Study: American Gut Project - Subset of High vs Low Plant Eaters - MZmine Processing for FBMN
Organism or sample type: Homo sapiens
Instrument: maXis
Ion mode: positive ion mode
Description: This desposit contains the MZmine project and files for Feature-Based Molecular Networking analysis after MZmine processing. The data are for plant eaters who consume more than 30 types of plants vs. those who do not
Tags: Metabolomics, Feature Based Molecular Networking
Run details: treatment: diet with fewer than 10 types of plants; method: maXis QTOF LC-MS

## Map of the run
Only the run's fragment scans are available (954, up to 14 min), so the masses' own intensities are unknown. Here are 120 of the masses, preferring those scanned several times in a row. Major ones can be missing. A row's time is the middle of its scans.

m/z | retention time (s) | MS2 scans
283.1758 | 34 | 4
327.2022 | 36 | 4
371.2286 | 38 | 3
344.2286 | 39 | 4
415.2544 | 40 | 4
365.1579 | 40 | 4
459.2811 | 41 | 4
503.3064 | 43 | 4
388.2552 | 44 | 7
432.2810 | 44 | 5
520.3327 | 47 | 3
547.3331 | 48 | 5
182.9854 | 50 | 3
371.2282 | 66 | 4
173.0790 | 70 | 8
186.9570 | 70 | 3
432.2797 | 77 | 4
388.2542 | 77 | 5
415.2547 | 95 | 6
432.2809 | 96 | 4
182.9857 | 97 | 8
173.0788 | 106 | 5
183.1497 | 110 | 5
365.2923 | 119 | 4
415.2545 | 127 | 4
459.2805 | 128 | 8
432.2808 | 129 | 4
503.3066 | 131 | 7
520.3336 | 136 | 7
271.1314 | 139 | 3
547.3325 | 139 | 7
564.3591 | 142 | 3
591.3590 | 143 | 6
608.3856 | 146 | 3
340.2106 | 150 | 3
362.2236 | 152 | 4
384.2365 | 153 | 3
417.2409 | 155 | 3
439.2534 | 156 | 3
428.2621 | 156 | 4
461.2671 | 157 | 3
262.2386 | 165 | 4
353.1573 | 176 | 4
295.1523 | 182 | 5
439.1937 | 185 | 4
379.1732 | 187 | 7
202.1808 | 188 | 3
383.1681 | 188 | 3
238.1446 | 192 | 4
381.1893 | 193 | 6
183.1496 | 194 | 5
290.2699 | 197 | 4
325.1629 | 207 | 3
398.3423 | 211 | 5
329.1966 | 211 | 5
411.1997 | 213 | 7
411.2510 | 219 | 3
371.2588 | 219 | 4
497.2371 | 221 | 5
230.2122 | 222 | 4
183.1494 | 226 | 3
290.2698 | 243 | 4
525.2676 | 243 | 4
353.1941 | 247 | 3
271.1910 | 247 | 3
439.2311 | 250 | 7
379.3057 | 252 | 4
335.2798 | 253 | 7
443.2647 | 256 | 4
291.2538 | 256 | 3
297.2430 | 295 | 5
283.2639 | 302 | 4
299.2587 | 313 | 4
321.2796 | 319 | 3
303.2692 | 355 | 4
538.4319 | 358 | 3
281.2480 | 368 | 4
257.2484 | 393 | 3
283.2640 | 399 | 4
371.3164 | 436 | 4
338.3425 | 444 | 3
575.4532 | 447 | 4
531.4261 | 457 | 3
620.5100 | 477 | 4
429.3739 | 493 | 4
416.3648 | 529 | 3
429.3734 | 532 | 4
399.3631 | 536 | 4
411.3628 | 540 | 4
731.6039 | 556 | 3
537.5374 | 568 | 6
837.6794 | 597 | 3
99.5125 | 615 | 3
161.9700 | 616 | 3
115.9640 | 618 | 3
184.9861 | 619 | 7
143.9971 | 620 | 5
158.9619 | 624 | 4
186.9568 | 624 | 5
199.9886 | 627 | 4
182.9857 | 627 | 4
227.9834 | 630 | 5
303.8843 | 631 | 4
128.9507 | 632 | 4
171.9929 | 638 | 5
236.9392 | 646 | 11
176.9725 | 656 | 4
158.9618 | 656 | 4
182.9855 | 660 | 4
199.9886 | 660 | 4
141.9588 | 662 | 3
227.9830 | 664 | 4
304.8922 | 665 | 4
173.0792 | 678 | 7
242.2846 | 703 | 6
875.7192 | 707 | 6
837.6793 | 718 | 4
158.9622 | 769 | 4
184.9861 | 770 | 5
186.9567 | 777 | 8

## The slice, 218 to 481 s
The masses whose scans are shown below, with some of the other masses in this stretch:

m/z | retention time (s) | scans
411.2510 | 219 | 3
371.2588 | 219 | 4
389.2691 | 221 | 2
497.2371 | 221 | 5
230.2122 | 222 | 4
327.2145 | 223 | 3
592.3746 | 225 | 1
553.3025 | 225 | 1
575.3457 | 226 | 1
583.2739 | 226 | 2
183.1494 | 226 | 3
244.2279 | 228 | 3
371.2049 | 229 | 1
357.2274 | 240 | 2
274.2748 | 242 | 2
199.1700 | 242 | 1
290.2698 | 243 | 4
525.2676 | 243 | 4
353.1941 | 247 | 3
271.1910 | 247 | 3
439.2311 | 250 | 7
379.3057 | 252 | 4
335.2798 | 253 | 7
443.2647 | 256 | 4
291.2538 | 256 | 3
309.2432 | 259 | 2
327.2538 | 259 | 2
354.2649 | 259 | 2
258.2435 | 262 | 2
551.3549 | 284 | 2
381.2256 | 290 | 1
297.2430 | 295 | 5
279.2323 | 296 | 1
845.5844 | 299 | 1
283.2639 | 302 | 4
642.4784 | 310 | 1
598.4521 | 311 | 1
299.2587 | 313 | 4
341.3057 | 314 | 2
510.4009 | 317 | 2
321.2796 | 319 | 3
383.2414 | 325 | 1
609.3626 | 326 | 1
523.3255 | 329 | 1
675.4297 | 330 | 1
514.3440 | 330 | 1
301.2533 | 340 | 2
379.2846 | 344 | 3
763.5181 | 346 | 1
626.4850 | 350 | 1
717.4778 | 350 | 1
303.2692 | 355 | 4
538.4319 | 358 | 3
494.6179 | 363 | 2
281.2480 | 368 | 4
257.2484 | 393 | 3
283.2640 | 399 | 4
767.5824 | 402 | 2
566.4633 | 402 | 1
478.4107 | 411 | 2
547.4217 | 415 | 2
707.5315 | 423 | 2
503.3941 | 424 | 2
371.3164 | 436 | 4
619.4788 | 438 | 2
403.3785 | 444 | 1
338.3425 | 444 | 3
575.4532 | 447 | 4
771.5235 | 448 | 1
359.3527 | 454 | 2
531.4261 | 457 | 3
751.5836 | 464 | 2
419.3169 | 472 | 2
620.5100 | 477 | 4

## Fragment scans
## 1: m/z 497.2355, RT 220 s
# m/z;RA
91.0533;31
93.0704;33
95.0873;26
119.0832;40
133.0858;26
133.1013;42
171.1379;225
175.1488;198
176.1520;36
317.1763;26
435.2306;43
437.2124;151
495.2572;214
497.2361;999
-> Losses from the precursor: C2H4O2 to 437.2124. Low-mass fragments fit 171.1379 C10H19O2+, 133.1013 C10H13+, 133.0858 C6H13O3+.

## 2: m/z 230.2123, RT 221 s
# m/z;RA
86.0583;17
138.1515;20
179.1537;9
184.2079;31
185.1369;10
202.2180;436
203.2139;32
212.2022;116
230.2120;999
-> Ion formula C13H28NO2+; adduct and structure open. A better scan would help confirm this.

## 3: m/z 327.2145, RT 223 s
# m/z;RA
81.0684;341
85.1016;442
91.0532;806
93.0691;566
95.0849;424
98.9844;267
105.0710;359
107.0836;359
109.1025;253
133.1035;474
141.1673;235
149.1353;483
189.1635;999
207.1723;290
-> Low-mass fragments fit 95.0849 C7H11+, 93.0691 C7H9+, 85.1016 C6H13+.

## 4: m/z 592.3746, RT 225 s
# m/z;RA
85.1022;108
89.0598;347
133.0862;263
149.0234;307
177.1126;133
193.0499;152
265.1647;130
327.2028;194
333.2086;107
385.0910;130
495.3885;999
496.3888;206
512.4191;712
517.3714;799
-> Best ion formula, uncertain: C26H58NO11S+. This ion alone may not settle the call. Estimated probability 0.52.
Assigned peaks: 495.3885 = C26H55O8+ (loss of H3NO3S) | 265.1647 = C12H25O6+ | 193.0499 = C10H9O4+ | 177.1126 = C8H17O4+ | 149.0234 = C8H5O3+ | 133.0862 = C6H13O3+ | 89.0598 = C4H9O2+

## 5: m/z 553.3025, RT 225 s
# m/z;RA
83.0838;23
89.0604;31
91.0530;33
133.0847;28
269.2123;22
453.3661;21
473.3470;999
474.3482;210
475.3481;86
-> Best ion formula, uncertain: C24H50NaO10S+. This ion alone may not settle the call.

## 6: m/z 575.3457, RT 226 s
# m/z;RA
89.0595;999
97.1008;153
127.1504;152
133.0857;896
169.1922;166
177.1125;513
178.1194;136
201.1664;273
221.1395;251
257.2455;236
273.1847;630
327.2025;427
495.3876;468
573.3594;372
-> Tentatively CCCCCCCCCCCCOCCOCCOCCOCCOCCOCCOCCOS(=O)(=O)O or a related isomer (C26H54O11S, [M+H]+). Estimated probability 0.64.
Assigned peaks: 495.3876 = C26H55O8+ (loss of SO3) | 273.1847 = C18H25O2+ | 201.1664 = C12H25S+ | 177.1125 = C8H17O4+ | 133.0857 = C6H13O3+ | 97.1008 = C7H13+ | 89.0595 = C4H9O2+

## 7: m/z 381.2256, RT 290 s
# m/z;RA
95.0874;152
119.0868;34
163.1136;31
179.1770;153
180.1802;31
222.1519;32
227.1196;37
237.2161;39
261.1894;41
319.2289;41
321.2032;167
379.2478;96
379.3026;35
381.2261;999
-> Best ion formula, uncertain: C19H34NaO6+.

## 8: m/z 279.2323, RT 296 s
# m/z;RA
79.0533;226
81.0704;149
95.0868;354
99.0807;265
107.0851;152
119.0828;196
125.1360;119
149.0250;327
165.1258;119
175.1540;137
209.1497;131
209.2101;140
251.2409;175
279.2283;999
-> Low-mass fragments fit 107.0851 C8H11+, 99.0807 C6H11O+, 81.0704 C6H9+.

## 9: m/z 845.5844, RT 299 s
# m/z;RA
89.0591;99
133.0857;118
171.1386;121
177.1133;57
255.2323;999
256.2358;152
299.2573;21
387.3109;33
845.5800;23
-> Tentatively CCCCCCCCCCCCCC(=O)OCCOCCOCCOCCOCCOCCOCCOCCOCCOCCOCCOCCOCCOCCO or a related isomer (C42H84O16, [M+H]+). Estimated probability 0.62.
Assigned peaks: 845.5800 = C42H85O16+ (precursor) | 255.2323 = C16H31O2+ | 171.1386 = C10H19O2+ | 133.0857 = C6H13O3+ | 89.0591 = C4H9O2+

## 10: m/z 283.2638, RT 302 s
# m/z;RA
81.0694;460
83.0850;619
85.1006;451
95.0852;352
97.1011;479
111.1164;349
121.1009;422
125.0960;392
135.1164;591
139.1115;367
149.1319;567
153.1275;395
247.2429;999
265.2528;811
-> Ion formula C18H35O2+; adduct and structure open. Estimated probability 1.00.
Assigned peaks: 265.2528 = C18H33O+ (loss of H2O) | 153.1275 = C10H17O+ | 149.1319 = C11H17+ | 139.1115 = C9H15O+ | 135.1164 = C10H15+ | 125.0960 = C8H13O+ | 121.1009 = C9H13+ | 111.1164 = C8H15+ | 97.1011 = C7H13+ | 95.0852 = C7H11+ | 85.1006 = C6H13+ | 83.0850 = C6H11+ | 81.0694 = C6H9+

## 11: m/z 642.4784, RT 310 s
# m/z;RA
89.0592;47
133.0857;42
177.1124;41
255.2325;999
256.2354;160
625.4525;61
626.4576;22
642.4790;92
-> Ion formula C32H68NO11+; adduct and structure open.

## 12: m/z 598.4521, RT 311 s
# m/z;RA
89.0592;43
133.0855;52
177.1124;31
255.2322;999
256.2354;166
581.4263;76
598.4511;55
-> Likely CCCCCCCCCCCCCC(=O)OCCOCCOCCOCCOCCOCCOCCOCCO or a close isomer (C30H60O10, [M+NH4]+). Estimated probability 0.74.
Assigned peaks: 598.4511 = C30H64NO10+ (precursor) | 581.4263 = C30H61O10+ (loss of NH3) | 255.2322 = C16H31O2+ | 133.0855 = C6H13O3+ | 89.0592 = C4H9O2+

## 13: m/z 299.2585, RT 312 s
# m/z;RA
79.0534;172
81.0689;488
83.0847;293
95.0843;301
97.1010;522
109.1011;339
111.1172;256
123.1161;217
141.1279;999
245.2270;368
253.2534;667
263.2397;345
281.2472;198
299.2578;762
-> Ion C18H35O3+, likely [M+H]+ of C18H34O3; structure open. Estimated probability 0.88.
Possible structures for C18H34O3 [M+H]+ (probability): 10-Oxooctadecanoic acid, CCCCCCCCC(=O)CCCCCCCCC(=O)O, p=0.26 | FA 18:1+1O, CCCCCCCCC1OC1CCCCCCCC(=O)O, p=0.05 | none of these, p=0.69
Assigned peaks: 299.2578 = C18H35O3+ (precursor) | 281.2472 = C18H33O2+ (loss of H2O) | 245.2270 = C18H29+ (loss of 3 H2O) | 141.1279 = C9H17O+ | 123.1161 = C9H15+ | 111.1172 = C8H15+ | 109.1011 = C8H13+ | 97.1010 = C7H13+ | 83.0847 = C6H11+ | 81.0689 = C6H9+ | 79.0534 = C6H7+

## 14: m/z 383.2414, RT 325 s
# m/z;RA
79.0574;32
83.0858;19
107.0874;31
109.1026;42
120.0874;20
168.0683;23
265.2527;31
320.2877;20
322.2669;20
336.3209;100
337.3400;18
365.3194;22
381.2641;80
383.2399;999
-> Best ion formula, uncertain: C19H36NaO6+. This ion alone may not settle the call.

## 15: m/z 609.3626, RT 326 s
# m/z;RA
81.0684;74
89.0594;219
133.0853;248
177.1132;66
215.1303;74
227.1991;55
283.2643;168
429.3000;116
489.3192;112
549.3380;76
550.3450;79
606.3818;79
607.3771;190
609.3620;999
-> Low-mass fragments fit 89.0594 C4H9O2+. Often a marker: 89.0594 (polyethylene glycol unit); isomers are possible.

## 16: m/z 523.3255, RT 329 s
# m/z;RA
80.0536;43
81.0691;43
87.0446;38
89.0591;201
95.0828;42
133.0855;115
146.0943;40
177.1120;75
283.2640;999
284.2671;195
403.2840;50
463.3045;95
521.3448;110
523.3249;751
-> Low-mass fragments fit 133.0855 C6H13O3+, 89.0591 C4H9O2+. Often a marker: 89.0591 (polyethylene glycol unit); isomers are possible.

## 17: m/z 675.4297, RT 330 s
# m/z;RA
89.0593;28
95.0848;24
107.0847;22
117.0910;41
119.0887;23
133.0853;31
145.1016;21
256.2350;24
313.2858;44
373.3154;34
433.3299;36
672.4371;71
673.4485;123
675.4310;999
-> Low-mass fragments fit 145.1016 C11H13+, 117.0910 C6H13O2+, 107.0847 C8H11+, 95.0848 C7H11+, 89.0593 C4H9O2+. Often a marker: 89.0593 (polyethylene glycol unit); isomers are possible.

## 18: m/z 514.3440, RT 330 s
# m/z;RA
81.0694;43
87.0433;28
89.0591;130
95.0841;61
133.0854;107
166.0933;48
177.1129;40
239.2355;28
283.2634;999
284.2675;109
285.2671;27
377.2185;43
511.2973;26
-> Low-mass fragments fit 133.0854 C6H13O3+, 89.0591 C4H9O2+.

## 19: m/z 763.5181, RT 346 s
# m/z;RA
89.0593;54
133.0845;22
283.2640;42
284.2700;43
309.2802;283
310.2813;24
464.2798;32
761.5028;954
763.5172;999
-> Best ion formula, uncertain: C38H76NaO13+. This ion alone may not settle the call.

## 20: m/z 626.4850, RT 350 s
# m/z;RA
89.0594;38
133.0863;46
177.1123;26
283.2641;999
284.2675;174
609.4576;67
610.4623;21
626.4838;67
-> Best ion formula, uncertain: C32H68NO10+.

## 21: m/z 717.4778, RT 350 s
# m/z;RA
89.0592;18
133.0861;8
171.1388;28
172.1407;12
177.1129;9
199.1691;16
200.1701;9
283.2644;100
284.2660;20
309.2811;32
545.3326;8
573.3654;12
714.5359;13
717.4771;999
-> Best ion formula, uncertain: C36H70NaO12+. The call may need more than this one scan.

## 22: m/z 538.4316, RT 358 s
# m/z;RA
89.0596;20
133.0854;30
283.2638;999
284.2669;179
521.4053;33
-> Likely CCCCCCCCCCCCCCCC(=O)OCCOCCOCCOCCOCCOCCO or a close isomer (C28H56O8, [M+NH4]+). Estimated probability 0.72.
Assigned peaks: 283.2638 = C18H35O2+

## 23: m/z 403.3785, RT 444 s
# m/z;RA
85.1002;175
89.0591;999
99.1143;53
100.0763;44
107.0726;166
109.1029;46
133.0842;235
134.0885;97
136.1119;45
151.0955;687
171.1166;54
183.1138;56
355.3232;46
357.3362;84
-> Ion C24H51O4+, likely [M+H]+ of C24H50O4; structure open. A better scan would help confirm this. Estimated probability 0.86.
Possible structures for C24H50O4 [M+H]+ (probability): 2-[2-(2-octadecoxyethoxy)ethoxy]ethanol, CCCCCCCCCCCCCCCCCCOCCOCCOCCO, p=0.34 | none of these, p=0.66
Assigned peaks: 357.3362 = C22H45O3+ (loss of C2H6O) | 151.0955 = C6H15O4+ | 85.1002 = C6H13+

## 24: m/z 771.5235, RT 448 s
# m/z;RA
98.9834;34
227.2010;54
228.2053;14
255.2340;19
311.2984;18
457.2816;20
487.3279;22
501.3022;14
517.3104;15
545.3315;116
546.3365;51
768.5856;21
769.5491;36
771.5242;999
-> Best ion formula, uncertain: C40H76NaO12+. Estimated probability 0.69.
Assigned peaks: 771.5242 = C40H76NaO12+ (precursor) | 545.3315 = C28H49O10+ | 501.3022 = C24H46NaO9+ | 227.2010 = C14H27O2+

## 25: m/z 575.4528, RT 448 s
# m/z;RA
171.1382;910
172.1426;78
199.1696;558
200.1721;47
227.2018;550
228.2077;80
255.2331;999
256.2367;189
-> Best ion formula, uncertain: C32H63O8+. A better scan would help confirm this.

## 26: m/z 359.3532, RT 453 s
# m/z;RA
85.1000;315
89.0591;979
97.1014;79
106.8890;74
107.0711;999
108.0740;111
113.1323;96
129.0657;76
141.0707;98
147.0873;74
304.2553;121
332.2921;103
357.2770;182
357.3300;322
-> Ion C22H47O3+, likely [M+H]+ of C22H46O3; structure open. A better scan would help confirm this. Estimated probability 0.88.
Possible structures for C22H46O3 [M+H]+ (probability): 2-(2-octadecoxyethoxy)ethanol, CCCCCCCCCCCCCCCCCCOCCOCCO, p=0.39 | 2-[2-(16-methylheptadecoxy)ethoxy]ethanol, CC(C)CCCCCCCCCCCCCCCOCCOCCO, p=0.04 | none of these, p=0.57
Assigned peaks: 113.1323 = C8H17+ | 107.0711 = C4H11O3+ | 97.1014 = C7H13+

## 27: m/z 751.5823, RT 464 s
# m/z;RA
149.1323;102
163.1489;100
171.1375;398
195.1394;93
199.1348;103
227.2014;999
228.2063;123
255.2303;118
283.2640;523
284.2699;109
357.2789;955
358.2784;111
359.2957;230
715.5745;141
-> Low-mass fragments fit 171.1375 C10H19O2+, 149.1323 C11H17+.

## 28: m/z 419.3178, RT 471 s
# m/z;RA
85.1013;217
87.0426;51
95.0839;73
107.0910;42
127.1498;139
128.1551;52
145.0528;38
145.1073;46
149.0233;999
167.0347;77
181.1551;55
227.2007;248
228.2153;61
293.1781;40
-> Ion C26H43O4+, likely [M+H]+ of C26H42O4; structure open. A better scan would help confirm this. Estimated probability 0.85.
Possible structures for C26H42O4 [M+H]+ (probability): Diisononyl phthalate, CC(C)CCCCCCOC(=O)c1ccccc1C(=O)OCCCCCCC(C)C, p=0.21 | bis(2,5-dimethylheptan-4-yl) benzene-1,2-dicarboxylate, CCC(C)C(CC(C)C)OC(=O)c1ccccc1C(=O)OC(CC(C)C)C(C)CC, p=0.06 | Dinonyl phthalate, CCCCCCCCCOC(=O)c1ccccc1C(=O)OCCCCCCCCC, p=0.04 | Octyl decyl phthalate, CCCCCCCCCCOC(=O)c1ccccc1C(=O)OCCCCCCCC, p=0.03 | none of these, p=0.66
Assigned peaks: 227.2007 = C14H27O2+ | 149.0233 = C8H5O3+ | 85.1013 = C6H13+

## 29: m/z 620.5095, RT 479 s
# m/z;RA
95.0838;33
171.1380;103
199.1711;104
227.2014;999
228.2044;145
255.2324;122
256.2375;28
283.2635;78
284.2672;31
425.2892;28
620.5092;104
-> Ion formula C34H70NO8+; adduct and structure open. A better scan would help confirm this.

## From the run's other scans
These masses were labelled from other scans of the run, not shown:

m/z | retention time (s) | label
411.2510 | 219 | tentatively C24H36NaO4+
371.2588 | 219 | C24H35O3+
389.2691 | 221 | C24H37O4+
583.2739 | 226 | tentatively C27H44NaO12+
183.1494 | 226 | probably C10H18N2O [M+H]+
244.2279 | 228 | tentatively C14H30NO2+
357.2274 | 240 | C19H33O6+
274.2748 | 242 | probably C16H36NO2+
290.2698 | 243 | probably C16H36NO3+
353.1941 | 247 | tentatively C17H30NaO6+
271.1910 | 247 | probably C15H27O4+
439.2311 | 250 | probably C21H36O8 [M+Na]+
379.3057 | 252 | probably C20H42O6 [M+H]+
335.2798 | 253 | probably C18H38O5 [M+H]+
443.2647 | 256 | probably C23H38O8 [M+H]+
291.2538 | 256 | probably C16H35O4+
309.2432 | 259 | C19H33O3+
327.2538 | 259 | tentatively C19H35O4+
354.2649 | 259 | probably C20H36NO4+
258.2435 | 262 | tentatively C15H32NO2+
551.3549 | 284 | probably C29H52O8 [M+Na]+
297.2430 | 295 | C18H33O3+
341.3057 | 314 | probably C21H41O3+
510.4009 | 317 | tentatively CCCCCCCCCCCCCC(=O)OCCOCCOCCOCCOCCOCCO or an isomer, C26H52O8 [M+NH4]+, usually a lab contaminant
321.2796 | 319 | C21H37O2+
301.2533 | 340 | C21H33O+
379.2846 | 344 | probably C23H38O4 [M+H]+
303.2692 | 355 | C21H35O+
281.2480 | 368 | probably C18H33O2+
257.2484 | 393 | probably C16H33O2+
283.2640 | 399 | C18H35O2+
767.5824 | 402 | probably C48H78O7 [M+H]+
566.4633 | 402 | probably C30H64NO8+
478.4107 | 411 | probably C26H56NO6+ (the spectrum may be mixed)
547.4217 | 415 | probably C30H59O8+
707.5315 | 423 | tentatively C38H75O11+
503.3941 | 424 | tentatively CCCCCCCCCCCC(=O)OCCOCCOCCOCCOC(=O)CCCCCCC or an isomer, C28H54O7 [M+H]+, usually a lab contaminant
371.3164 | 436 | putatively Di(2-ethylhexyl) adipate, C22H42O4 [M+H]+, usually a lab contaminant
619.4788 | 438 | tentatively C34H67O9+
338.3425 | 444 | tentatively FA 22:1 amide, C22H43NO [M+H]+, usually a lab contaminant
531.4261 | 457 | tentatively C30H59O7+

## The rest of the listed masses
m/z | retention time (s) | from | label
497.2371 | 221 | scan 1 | unassigned
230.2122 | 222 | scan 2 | probably C13H28NO2+
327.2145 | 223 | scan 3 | unassigned
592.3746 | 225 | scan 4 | tentatively C26H58NO11S+
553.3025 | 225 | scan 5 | tentatively C24H50NaO10S+
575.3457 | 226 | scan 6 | tentatively CCCCCCCCCCCCOCCOCCOCCOCCOCCOCCOCCOS(=O)(=O)O or an isomer, C26H54O11S [M+H]+, usually a lab contaminant
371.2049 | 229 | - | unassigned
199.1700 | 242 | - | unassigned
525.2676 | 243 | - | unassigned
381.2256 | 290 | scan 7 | tentatively C19H34NaO6+
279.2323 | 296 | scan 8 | unassigned
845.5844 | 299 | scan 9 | tentatively CCCCCCCCCCCCCC(=O)OCCOCCOCCOCCOCCOCCOCCOCCOCCOCCOCCOCCOCCOCCO or an isomer, C42H84O16 [M+H]+, usually a lab contaminant
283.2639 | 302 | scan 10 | C18H35O2+
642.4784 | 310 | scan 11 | probably C32H68NO11+
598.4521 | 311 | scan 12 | likely CCCCCCCCCCCCCC(=O)OCCOCCOCCOCCOCCOCCOCCOCCO or an isomer, C30H60O10 [M+NH4]+, usually a lab contaminant
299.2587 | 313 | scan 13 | probably C18H34O3 [M+H]+
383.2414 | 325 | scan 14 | tentatively C19H36NaO6+
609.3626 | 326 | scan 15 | unassigned
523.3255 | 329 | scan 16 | unassigned
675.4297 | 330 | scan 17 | unassigned
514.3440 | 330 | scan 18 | unassigned
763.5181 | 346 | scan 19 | tentatively C38H76NaO13+
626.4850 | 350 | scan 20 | tentatively C32H68NO10+
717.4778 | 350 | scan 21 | tentatively C36H70NaO12+
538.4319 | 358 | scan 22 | likely CCCCCCCCCCCCCCCC(=O)OCCOCCOCCOCCOCCOCCO or an isomer, C28H56O8 [M+NH4]+, usually a lab contaminant
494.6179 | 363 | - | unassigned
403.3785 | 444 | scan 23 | probably C24H50O4 [M+H]+
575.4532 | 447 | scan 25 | tentatively C32H63O8+
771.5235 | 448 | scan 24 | tentatively C40H76NaO12+
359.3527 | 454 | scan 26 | probably C22H46O3 [M+H]+
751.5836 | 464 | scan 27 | unassigned
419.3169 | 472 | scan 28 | probably C26H42O4 [M+H]+
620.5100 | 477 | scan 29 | probably C34H70NO8+